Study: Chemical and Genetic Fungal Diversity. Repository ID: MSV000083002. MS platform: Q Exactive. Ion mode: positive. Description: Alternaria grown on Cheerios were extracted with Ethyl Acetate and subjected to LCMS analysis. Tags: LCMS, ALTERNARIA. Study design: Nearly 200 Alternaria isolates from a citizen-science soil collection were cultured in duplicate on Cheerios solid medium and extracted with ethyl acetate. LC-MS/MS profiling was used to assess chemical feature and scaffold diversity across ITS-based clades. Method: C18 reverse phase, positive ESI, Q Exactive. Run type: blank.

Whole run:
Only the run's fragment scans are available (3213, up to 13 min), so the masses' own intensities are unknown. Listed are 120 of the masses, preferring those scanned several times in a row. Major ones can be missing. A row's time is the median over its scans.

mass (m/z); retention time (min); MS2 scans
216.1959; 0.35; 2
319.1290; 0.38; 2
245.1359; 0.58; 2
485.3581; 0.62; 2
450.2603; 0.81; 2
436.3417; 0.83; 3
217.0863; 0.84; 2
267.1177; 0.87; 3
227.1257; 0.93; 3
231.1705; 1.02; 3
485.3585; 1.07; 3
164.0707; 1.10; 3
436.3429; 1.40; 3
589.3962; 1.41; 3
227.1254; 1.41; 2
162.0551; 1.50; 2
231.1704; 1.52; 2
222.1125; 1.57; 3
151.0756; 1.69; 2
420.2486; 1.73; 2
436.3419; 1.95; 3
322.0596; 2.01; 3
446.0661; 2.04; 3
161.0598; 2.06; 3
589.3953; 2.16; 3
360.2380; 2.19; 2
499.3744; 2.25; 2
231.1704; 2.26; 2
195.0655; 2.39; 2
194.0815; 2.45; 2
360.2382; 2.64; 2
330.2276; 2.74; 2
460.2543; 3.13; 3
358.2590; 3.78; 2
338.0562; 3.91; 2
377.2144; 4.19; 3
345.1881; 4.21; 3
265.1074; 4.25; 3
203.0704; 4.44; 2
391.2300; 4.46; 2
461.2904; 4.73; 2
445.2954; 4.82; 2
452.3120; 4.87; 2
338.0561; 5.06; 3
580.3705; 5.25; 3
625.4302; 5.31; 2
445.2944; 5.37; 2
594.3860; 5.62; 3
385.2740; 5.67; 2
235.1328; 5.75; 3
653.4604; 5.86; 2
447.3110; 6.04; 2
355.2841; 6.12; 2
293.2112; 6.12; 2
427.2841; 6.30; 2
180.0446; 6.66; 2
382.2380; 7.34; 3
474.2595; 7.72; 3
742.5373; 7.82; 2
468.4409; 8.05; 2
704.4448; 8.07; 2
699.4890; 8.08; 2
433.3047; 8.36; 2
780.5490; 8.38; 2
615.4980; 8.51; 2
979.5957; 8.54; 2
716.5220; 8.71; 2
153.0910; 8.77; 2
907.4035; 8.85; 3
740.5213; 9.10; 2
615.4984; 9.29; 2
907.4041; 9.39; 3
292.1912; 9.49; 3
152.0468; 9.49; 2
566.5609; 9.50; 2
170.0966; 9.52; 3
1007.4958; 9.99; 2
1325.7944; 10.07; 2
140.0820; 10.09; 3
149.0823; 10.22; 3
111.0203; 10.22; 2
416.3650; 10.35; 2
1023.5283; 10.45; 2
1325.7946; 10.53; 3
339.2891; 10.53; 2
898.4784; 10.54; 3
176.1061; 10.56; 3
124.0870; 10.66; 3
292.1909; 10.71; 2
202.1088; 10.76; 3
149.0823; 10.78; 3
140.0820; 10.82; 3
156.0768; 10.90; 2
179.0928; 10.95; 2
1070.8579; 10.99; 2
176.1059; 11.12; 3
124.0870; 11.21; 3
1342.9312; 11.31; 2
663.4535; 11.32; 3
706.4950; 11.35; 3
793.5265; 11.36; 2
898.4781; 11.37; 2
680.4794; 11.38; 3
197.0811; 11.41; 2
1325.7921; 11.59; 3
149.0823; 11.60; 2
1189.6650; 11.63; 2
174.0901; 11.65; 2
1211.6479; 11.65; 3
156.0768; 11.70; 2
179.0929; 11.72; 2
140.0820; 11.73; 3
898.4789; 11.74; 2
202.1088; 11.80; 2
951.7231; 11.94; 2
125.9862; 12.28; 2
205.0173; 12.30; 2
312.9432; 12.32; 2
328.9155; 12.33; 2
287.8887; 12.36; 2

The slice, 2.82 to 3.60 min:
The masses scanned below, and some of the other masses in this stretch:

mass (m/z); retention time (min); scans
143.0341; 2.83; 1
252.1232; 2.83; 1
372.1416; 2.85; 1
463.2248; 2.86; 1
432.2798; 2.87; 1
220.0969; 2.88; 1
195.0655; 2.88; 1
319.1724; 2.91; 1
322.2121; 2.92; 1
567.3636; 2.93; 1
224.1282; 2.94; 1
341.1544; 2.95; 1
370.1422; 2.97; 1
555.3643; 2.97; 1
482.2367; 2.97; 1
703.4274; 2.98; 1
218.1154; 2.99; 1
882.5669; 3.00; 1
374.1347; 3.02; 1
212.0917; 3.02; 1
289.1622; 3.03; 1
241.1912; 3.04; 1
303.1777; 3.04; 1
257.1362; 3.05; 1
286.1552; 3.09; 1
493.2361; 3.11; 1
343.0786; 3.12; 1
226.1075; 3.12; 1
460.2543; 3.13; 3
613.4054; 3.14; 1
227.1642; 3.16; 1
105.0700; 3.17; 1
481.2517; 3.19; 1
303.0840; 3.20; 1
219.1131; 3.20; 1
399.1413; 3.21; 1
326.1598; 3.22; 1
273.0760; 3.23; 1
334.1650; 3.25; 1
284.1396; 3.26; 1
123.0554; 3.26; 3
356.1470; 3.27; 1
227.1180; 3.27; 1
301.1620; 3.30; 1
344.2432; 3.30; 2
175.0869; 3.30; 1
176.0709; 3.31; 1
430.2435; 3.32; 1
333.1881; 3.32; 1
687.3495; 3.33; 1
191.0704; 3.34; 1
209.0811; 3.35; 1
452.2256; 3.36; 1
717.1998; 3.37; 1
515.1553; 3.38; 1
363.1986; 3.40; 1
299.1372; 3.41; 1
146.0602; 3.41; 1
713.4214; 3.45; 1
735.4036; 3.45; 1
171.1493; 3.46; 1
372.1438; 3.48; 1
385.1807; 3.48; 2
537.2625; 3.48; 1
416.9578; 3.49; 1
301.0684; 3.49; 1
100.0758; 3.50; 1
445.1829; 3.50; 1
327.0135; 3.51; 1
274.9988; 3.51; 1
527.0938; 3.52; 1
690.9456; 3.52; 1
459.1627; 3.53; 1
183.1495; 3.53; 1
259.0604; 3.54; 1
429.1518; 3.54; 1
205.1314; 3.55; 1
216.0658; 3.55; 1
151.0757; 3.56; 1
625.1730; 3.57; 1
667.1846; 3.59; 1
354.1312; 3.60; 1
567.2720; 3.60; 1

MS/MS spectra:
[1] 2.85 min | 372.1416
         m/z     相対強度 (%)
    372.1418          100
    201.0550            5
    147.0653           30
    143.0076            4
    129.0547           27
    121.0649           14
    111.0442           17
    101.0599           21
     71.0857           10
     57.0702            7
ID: Ion formula probably C18H23NNaO6+. This ion alone may not settle the call.
Peaks: 57.0702 = C4H9+; 71.0857 = C5H11+; 101.0599 = C5H9O2+; 111.0442 = C6H7O2+; 121.0649 = C8H9O+; 129.0547 = C6H9O3+; 147.0653 = C6H11O4+; 201.0550 = C12H9O3+; 372.1418 = precursor

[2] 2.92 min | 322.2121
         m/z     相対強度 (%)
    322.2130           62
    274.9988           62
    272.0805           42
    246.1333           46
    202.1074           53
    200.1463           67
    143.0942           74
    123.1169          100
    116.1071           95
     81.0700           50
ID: Small ions: 123.1169 C9H15+, 116.1071 C6H14NO+, 81.0700 C6H9+. Formula: undetermined. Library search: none.

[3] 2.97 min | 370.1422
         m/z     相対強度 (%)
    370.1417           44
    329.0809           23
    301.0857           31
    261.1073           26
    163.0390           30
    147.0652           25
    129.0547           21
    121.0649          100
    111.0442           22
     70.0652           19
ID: Ion formula probably C18H25ClNO5+.
Peaks: 70.0652 = C4H8N+; 111.0442 = C6H7O2+; 121.0649 = C8H9O+; 129.0547 = C6H9O3+; 147.0652 = C6H11O4+; 163.0390 = C9H7O3+; 301.0857 = C17H16ClNO2+•; 370.1417 = precursor

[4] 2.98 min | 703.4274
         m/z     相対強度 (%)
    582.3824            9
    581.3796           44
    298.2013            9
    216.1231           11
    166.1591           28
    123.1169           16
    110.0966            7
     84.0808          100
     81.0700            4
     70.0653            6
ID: Small ions: 166.1591 C11H20N+, 123.1169 C9H15+, 110.0966 C7H12N+, 84.0808 C5H10N+, 70.0653 C4H8N+. Formula: undetermined. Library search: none.

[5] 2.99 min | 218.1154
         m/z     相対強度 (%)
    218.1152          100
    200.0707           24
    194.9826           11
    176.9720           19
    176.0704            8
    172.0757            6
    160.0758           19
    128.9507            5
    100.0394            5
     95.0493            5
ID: The ion is C11H17NNaO2+. This ion alone may not settle the call.

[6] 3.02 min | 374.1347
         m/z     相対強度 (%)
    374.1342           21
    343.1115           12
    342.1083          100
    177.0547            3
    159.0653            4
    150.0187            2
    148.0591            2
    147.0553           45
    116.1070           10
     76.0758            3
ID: Formula only (level 4): C18H19N3O6, [M+H]+.
Peaks: 116.1070 = C6H14NO+; 147.0553 = C8H7N2O+; 159.0653 = C7H11O4+; 342.1083 = C17H16N3O5+ loss of CH4O; 374.1342 = precursor

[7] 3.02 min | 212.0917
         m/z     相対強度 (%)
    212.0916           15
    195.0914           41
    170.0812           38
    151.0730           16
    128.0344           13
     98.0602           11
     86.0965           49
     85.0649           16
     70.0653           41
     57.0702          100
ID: The ion is C10H14NO4+.
Peaks: 57.0702 = C4H9+; 70.0653 = C4H8N+; 85.0649 = C5H9O+; 98.0602 = C5H8NO+; 128.0344 = C5H6NO3+ loss of C5H8O; 170.0812 = C8H12NO3+ loss of C2H2O; 212.0916 = precursor

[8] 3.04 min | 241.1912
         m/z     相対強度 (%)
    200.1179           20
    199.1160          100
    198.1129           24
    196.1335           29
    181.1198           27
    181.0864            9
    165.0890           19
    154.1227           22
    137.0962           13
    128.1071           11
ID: Ion C13H25N2O2+, likely [M+NH4]+ of C13H21NO2; structure open. Some main peaks are unassigned, so the spectrum may be mixed.

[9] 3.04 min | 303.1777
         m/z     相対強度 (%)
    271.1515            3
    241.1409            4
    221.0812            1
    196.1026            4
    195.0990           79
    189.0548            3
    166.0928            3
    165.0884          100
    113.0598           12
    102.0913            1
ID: The ion is C11H23N6O4+.
Peaks: 113.0598 = C6H9O2+; 165.0884 = C6H9N6+

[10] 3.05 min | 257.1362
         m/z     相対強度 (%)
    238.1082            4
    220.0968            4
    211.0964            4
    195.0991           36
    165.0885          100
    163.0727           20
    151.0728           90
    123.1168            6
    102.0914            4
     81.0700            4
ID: Ion formula probably C9H17N6O3+.
Chance of each structure for C9H16N6O3 [M+H]+: COCNc1nc(NCC=O)nc(NCOC)n1: 0.11; N-[4,6-bis(methoxymethylamino)-1,3,5-triazin-2-yl]acetamide, COCNc1nc(NCOC)nc(NC(C)=O)n1: 0.05; not listed: 0.84
Peaks: 102.0914 = C5H12NO+; 163.0727 = C6H7N6+; 165.0885 = C6H9N6+ loss of C3H8O3; 195.0991 = C7H11N6O+ loss of C2H6O2

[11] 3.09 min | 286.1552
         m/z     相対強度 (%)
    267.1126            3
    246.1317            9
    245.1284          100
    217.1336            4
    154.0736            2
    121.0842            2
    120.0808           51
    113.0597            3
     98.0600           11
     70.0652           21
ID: Ion formula probably C16H20N3O2+.
Peaks: 70.0652 = C4H8N+; 98.0600 = C5H8NO+; 120.0808 = C8H10N+; 217.1336 = C13H17N2O+ loss of C3H3NO; 245.1284 = C14H17N2O2+ loss of C2H3N

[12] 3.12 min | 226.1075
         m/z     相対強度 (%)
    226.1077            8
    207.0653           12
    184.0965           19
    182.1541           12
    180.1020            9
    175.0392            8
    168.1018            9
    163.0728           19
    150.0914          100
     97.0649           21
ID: Ion C11H16NO4+, likely [M+H]+ of C11H15NO4; structure open.
Peaks: 97.0649 = C6H9O+; 150.0914 = C9H12NO+ loss of C2H4O3; 168.1018 = C9H14NO2+ loss of C2H2O2; 180.1020 = C10H14NO2+ loss of CH2O2; 184.0965 = C9H14NO3+ loss of C2H2O; 226.1077 = precursor

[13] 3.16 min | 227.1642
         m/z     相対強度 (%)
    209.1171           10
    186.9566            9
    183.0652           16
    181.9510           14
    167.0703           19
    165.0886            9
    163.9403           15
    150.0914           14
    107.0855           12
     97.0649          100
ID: Ion C13H23O3+, likely [M+H]+ of C13H22O3; structure open.
Peaks: 97.0649 = C6H9O+; 107.0855 = C8H11+

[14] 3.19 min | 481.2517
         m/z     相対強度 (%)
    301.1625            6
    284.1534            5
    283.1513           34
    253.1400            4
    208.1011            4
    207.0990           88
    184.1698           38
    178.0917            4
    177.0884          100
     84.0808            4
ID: Ion formula probably C22H38N2NaO8+. This ion alone may not settle the call.
Peaks: 84.0808 = C5H10N+; 177.0884 = C9H14NaO2+; 184.1698 = C11H22NO+; 207.0990 = C10H16NaO3+; 253.1400 = C9H21N2O6+; 283.1513 = C13H24NaO5+; 301.1625 = C13H26NaO6+

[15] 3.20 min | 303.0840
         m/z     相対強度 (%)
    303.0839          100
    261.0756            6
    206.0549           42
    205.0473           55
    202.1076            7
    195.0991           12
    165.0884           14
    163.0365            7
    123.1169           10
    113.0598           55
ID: Ion C14H16NaO6+, likely [M+Na]+ of C14H16O6; structure open.
Peaks: 113.0598 = C6H9O2+; 163.0365 = C7H8NaO3+; 205.0473 = C9H10NaO4+ loss of C5H6O2; 206.0549 = C9H11NaO4+•; 261.0756 = C14H13O5+; 303.0839 = precursor

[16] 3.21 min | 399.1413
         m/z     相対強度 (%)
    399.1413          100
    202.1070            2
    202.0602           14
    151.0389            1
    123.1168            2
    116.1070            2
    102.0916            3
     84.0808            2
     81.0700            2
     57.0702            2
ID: Small ions: 123.1168 C9H15+, 116.1070 C6H14NO+, 102.0916 C5H12NO+, 84.0808 C5H10N+, 81.0700 C6H9+, 57.0702 C4H9+. Formula: undetermined. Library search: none.

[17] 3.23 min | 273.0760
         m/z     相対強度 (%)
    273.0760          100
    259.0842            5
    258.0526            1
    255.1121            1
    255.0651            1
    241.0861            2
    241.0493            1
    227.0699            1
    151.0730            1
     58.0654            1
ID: Neutral losses: H2O to 255.0651, CH4O to 241.0493, CH2O2 to 227.0699. Small ions: 58.0654 C3H8N+. Formula: undetermined. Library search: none.

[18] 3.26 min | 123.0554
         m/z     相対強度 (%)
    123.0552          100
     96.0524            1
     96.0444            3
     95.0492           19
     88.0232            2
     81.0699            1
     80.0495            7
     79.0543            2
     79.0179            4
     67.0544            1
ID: The ion is C6H7N2O+.

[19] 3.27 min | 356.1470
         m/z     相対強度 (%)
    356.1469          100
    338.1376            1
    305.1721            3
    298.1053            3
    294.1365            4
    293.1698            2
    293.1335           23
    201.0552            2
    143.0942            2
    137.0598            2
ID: The ion is C18H23NNaO5+. This ion alone may not settle the call.

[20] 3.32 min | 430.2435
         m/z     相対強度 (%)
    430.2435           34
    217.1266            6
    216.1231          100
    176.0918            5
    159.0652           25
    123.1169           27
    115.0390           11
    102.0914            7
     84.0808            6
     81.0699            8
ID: [M+H]+ of C21H35NO8, probably COC(=O)CCC(=O)OCCN1C(C)(C)CC(OC(=O)CCC(=O)OC)CC1(C)C. Class: Carboxylic acids and derivatives.
Chance of each structure for C21H35NO8 [M+H]+: COC(=O)CCC(=O)OCCN1C(C)(C)CC(OC(=O)CCC(=O)OC)CC1(C)C: 0.78; not listed: 0.22
Peaks: 81.0699 = C6H9+; 84.0808 = C5H10N+ tetrahydropyridinium (piperidine type); 102.0914 = C5H12NO+; 115.0390 = C5H7O3+; 123.1169 = C9H15+; 159.0652 = C7H11O4+; 176.0918 = C7H14NO4+; 216.1231 = C10H18NO4+; 430.2435 = precursor

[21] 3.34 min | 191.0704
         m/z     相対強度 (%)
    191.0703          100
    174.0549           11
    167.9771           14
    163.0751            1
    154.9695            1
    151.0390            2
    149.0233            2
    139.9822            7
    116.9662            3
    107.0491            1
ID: Ion formula probably C11H11O3+. This scan alone may not settle the call.

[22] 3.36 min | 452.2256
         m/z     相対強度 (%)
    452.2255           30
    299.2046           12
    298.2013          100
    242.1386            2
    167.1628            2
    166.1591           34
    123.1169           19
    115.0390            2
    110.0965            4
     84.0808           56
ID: Elutes with scan 20, and the two masses fit one molecule, C21H35NO8, as [M+H]+ there and [M+Na]+ here. Tentatively COC(=O)CCC(=O)OCCN1C(C)(C)CC(OC(=O)CCC(=O)OC)CC1(C)C (C21H35NO8, [M+Na]+).
Chance of each structure for C21H35NO8 [M+Na]+: COC(=O)CCC(=O)OCCN1C(C)(C)CC(OC(=O)CCC(=O)OC)CC1(C)C: 0.52; not listed: 0.48
Peaks: 84.0808 = C5H10N+; 110.0965 = C7H12N+; 123.1169 = C9H15+; 166.1591 = C11H20N+; 298.2013 = C16H28NO4+; 452.2255 = precursor

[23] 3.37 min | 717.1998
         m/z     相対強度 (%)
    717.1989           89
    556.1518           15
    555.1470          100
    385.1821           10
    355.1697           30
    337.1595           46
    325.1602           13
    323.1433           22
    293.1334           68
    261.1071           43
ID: Ion formula probably C32H38NaO17+.
Peaks: 293.1334 = C23H17+; 323.1433 = C24H19O+; 337.1595 = C25H21O+; 355.1697 = C25H23O2+; 555.1470 = C26H28NaO12+; 717.1989 = precursor

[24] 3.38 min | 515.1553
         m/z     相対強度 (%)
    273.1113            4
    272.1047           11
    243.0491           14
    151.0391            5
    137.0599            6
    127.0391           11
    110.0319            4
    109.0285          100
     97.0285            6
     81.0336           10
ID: Small ions: 137.0599 C8H9O2+, 127.0391 C6H7O3+, 109.0285 C6H5O2+, 97.0285 C5H5O2+, 81.0336 C5H5O+. Formula: undetermined. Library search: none.

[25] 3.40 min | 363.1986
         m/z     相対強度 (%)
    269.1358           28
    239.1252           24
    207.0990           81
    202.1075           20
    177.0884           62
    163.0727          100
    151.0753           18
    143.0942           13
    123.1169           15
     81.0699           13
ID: Ion C13H27N6O6+, likely [M+H]+ of C13H26N6O6; structure open.
Chance of each structure for C13H26N6O6 [M+H]+: COCN(CO)c1nc(N(CO)COC)nc(N(COC)COC)n1: 0.46; COCN(COC)c1nc(N(CO)CO)nc(N(COC)COC)n1: 0.23; not listed: 0.31
Peaks: 81.0699 = C6H9+; 123.1169 = C9H15+; 151.0753 = C9H11O2+; 163.0727 = C6H7N6+; 177.0884 = C7H9N6+; 202.1075 = C9H16NO4+; 269.1358 = C10H17N6O3+

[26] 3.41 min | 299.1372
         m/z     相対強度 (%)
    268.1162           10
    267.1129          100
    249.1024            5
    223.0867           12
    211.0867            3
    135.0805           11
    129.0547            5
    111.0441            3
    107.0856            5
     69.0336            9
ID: Small ions: 135.0805 C9H11O+, 129.0547 C6H9O3+, 69.0336 C4H5O+. Formula: undetermined. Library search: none.

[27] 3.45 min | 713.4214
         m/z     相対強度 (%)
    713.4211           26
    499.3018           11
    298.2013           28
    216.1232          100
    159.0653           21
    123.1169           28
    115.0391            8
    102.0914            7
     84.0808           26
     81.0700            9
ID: Ion formula probably C36H61N2O12+.
Peaks: 81.0700 = C6H9+; 84.0808 = C5H10N+; 102.0914 = C5H12NO+; 115.0391 = C5H7O3+; 123.1169 = C9H15+; 159.0653 = C7H11O4+; 216.1232 = C10H18NO4+; 298.2013 = C16H28NO4+; 499.3018 = C25H43N2O8+; 713.4211 = precursor

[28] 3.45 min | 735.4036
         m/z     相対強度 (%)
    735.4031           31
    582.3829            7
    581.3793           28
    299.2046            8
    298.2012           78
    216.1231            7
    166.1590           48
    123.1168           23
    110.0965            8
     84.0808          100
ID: Small ions: 166.1590 C11H20N+, 123.1168 C9H15+, 110.0965 C7H12N+, 84.0808 C5H10N+. Formula: undetermined. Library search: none.

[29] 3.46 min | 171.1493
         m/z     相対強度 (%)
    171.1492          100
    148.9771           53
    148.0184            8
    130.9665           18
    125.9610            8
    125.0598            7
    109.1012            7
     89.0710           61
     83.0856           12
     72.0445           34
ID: Tentatively 3-Cyclohexyl-1,1-dimethylurea, CN(C)C(=O)NC1CCCCC1 (C9H18N2O, [M+H]+).
Chance of each structure for C9H18N2O [M+H]+: 3-Cyclohexyl-1,1-dimethylurea, CN(C)C(=O)NC1CCCCC1: 0.57; not listed: 0.43
Peaks: 72.0445 = C3H6NO+ loss of C6H13N; 83.0856 = C6H11+ loss of C3H8N2O; 89.0710 = C3H9N2O+ loss of C6H10; 109.1012 = C8H13+ loss of CH6N2O; 171.1492 = precursor

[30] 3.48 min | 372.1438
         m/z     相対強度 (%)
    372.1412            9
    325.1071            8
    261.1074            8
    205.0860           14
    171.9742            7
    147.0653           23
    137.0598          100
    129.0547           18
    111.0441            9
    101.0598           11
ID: Ion formula probably C20H22NO6+. This ion alone may not settle the call.
Peaks: 101.0598 = C5H9O2+; 111.0441 = C6H7O2+; 129.0547 = C6H9O3+; 137.0598 = C8H9O2+; 147.0653 = C6H11O4+; 205.0860 = C12H13O3+; 325.1071 = C19H17O5+ loss of CH5NO; 372.1412 = precursor

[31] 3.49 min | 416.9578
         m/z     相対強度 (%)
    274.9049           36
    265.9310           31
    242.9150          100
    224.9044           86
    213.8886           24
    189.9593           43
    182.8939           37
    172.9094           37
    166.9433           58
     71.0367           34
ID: Reads as inorganic or metal-containing ion.

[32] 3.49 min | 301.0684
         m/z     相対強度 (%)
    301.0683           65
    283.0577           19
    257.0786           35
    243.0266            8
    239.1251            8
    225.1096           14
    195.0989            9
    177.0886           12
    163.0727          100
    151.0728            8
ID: Ion C14H14NaO6+, likely [M+Na]+ of C14H14O6; structure open.

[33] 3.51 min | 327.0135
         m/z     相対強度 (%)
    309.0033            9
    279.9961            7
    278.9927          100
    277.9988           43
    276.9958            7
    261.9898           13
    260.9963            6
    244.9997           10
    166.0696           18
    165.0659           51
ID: Reads as metal adduct ion.

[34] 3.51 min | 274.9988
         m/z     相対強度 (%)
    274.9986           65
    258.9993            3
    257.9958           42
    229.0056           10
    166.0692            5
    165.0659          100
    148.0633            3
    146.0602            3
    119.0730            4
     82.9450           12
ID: Probably not a sample metabolite as such: calcium adduct ion, CaC7H10N3O4Cl+.

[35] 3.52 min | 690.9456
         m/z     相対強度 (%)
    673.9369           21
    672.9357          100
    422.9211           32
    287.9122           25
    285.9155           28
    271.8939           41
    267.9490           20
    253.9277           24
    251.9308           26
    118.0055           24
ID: Reads as inorganic or metal-containing ion.

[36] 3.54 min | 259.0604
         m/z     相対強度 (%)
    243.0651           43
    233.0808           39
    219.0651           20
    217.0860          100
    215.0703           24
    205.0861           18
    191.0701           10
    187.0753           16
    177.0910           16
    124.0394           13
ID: Probably not a sample metabolite as such: calcium adduct ion, CaC8H15N2O5+.

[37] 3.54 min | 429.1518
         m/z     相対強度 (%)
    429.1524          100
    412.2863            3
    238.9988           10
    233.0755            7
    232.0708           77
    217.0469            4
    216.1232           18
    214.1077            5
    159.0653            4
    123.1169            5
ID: Tentatively COc1cc(C(O)C(CO)Oc2c(OC)cc(C=CCO)cc2OC)ccc1O (C21H26O8, [M+Na]+).
Chance of each structure for C21H26O8 [M+Na]+: COc1cc(C(O)C(CO)Oc2c(OC)cc(C=CCO)cc2OC)ccc1O: 0.54; COc1ccc(C(O)C(CO)Oc2c(OC)cc(C=CCO)cc2OC)cc1O: 0.04; not listed: 0.42
Peaks: 123.1169 = C9H15+; 159.0653 = C7H11O4+; 217.0469 = C10H10NaO4+; 232.0708 = C11H13NaO4+•; 429.1524 = precursor

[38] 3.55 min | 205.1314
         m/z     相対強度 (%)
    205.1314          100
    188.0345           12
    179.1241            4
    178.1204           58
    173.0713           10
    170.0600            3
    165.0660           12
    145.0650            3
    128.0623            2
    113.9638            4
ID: The ion is C10H18N2NaO+. This scan alone may not settle the call.
Peaks: 178.1204 = C9H17NNaO+ loss of HCN; 205.1314 = precursor

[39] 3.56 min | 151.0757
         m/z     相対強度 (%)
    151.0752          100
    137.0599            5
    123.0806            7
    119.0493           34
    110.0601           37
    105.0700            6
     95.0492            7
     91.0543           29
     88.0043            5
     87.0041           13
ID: The ion is C9H11O2+.
Chance of each structure: 2-Methoxy-4-vinylphenol, C=Cc1ccc(O)c(OC)c1 as [M+H]+: 0.08; 4-(1-hydroxyethyl)-2-methoxyphenol, COc1cc(C(C)O)ccc1O as [M+H-H2O]+: 0.05; not listed: 0.87
Peaks: 91.0543 = C7H7+ loss of C2H4O2; 95.0492 = C6H7O+ loss of C3H4O; 105.0700 = C8H9+ loss of CH2O2; 119.0493 = C8H7O+ loss of CH4O; 123.0806 = C8H11O+ loss of CO; 137.0599 = C8H9O2+ loss of CH2; 151.0752 = precursor

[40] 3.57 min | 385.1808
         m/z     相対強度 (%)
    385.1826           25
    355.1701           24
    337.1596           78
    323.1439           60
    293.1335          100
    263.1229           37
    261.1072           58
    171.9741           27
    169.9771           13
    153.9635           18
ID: Tentatively COCN(CO)c1nc(N(CO)COC)nc(N(COC)COC)n1 (C13H26N6O6, [M+Na]+).
Chance of each structure for C13H26N6O6 [M+Na]+: COCN(CO)c1nc(N(CO)COC)nc(N(COC)COC)n1: 0.50; COCN(COC)c1nc(N(CO)CO)nc(N(COC)COC)n1: 0.10; not listed: 0.40
Peaks: 261.1072 = C8H15N5O5+•; 293.1335 = C10H18N6NaO3+ loss of C3H8O3; 323.1439 = C11H20N6NaO4+ loss of C2H6O2; 337.1596 = C12H22N6NaO4+ loss of CH4O2; 355.1701 = C12H24N6NaO5+ loss of CH2O; 385.1826 = precursor

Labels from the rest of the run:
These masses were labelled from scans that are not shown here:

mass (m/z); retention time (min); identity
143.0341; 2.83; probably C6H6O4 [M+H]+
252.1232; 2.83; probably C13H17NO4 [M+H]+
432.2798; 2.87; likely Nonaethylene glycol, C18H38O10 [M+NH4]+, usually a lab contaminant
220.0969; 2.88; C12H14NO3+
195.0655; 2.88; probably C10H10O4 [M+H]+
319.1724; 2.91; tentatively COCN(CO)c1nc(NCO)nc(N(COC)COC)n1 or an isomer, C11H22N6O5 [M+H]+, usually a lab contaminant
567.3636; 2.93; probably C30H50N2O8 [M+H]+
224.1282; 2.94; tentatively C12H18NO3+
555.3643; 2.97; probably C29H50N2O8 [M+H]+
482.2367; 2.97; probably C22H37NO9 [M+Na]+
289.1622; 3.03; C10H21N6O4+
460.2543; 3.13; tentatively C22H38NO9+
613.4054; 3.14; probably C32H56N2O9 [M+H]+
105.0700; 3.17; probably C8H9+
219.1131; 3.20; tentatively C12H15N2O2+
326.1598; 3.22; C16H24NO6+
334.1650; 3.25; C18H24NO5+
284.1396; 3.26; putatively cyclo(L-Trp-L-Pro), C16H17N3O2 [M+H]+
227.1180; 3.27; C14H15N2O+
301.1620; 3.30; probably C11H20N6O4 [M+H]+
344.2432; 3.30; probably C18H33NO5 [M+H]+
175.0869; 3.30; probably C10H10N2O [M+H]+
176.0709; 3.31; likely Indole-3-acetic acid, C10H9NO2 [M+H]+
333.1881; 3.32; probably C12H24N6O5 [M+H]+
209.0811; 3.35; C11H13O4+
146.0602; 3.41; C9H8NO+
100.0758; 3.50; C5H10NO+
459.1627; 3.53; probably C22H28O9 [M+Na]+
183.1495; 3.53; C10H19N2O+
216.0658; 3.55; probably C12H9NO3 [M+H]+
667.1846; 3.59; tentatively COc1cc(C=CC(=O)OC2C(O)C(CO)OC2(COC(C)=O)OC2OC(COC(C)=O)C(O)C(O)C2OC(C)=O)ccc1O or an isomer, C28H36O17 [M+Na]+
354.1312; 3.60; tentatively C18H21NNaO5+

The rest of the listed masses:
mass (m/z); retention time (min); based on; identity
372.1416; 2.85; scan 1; tentatively C18H23NNaO6+
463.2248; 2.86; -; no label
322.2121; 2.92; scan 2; no label
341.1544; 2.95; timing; probably [M+Na]+ of the molecule that gives 319.1724 (tentatively COCN(CO)c1nc(NCO)nc(N(COC)COC)n1 or an isomer), usually a lab contaminant
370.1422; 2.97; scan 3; tentatively C18H25ClNO5+
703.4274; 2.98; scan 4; no label
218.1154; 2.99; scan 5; probably C11H17NNaO2+
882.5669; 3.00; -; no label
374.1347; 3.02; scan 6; probably C18H19N3O6 [M+H]+
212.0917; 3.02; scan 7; C10H14NO4+
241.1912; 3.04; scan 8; probably C13H21NO2 [M+NH4]+ (the spectrum may be mixed)
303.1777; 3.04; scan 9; C11H23N6O4+
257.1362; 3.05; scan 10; tentatively C9H17N6O3+
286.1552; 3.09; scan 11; tentatively C16H20N3O2+
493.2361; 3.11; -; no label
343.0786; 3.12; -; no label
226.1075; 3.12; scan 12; probably C11H15NO4 [M+H]+
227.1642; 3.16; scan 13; probably C13H22O3 [M+H]+
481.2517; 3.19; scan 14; tentatively C22H38N2NaO8+
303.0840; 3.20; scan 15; probably C14H16O6 [M+Na]+
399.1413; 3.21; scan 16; no label
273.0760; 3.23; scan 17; no label
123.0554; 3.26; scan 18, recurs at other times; probably C6H7N2O+ (perhaps background, or a peak's tail)
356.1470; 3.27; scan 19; probably C18H23NNaO5+
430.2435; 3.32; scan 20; likely COC(=O)CCC(=O)OCCN1C(C)(C)CC(OC(=O)CCC(=O)OC)CC1(C)C, C21H35NO8 [M+H]+, usually a lab contaminant
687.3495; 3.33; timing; probably [2M+Na]+ of the molecule that gives 333.1881 (C12H24N6O5)
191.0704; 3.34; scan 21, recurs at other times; tentatively C11H11O3+ (perhaps background, or a peak's tail)
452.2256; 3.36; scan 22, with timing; probably [M+Na]+ of the molecule that gives 430.2435 (C21H35NO8), usually a lab contaminant
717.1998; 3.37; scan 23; tentatively C32H38NaO17+
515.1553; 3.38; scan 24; no label
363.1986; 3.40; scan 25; probably C13H26N6O6 [M+H]+
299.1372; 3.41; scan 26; no label
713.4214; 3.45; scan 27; tentatively C36H61N2O12+
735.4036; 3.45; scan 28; no label
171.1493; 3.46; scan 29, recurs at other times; tentatively 3-Cyclohexyl-1,1-dimethylurea, C9H18N2O [M+H]+ (perhaps background, or a peak's tail)
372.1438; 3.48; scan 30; tentatively C20H22NO6+
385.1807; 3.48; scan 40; tentatively COCN(CO)c1nc(N(CO)COC)nc(N(COC)COC)n1, C13H26N6O6 [M+Na]+, usually a lab contaminant
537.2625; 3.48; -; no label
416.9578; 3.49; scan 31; probably an inorganic or metal-containing ion
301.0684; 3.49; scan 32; probably C14H14O6 [M+Na]+
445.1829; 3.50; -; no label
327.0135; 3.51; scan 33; probably a metal adduct ion
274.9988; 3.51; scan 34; probably a calcium adduct ion
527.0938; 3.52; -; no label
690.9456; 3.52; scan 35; probably an inorganic or metal-containing ion
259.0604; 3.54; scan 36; probably a calcium adduct ion
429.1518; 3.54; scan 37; tentatively COc1cc(C(O)C(CO)Oc2c(OC)cc(C=CCO)cc2OC)ccc1O, C21H26O8 [M+Na]+
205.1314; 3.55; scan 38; probably C10H18N2NaO+
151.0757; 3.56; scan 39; C9H11O2+
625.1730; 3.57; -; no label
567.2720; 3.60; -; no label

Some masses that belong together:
- At 2.91 min, 2 masses probably come from one molecule, tentatively COCN(CO)c1nc(NCO)nc(N(COC)COC)n1 or an isomer (C11H22N6O5), usually a lab contaminant: 319.1724 [M+H]+ and 341.1544 [M+Na]+.
- At 3.32 min, 2 masses probably come from one molecule, likely COC(=O)CCC(=O)OCCN1C(C)(C)CC(OC(=O)CCC(=O)OC)CC1(C)C (C21H35NO8), usually a lab contaminant: 430.2435 [M+H]+ and 452.2256 [M+Na]+.
- At 3.32 min, 2 masses probably come from one molecule, C12H24N6O5: 333.1881 [M+H]+ and 687.3495 [2M+Na]+.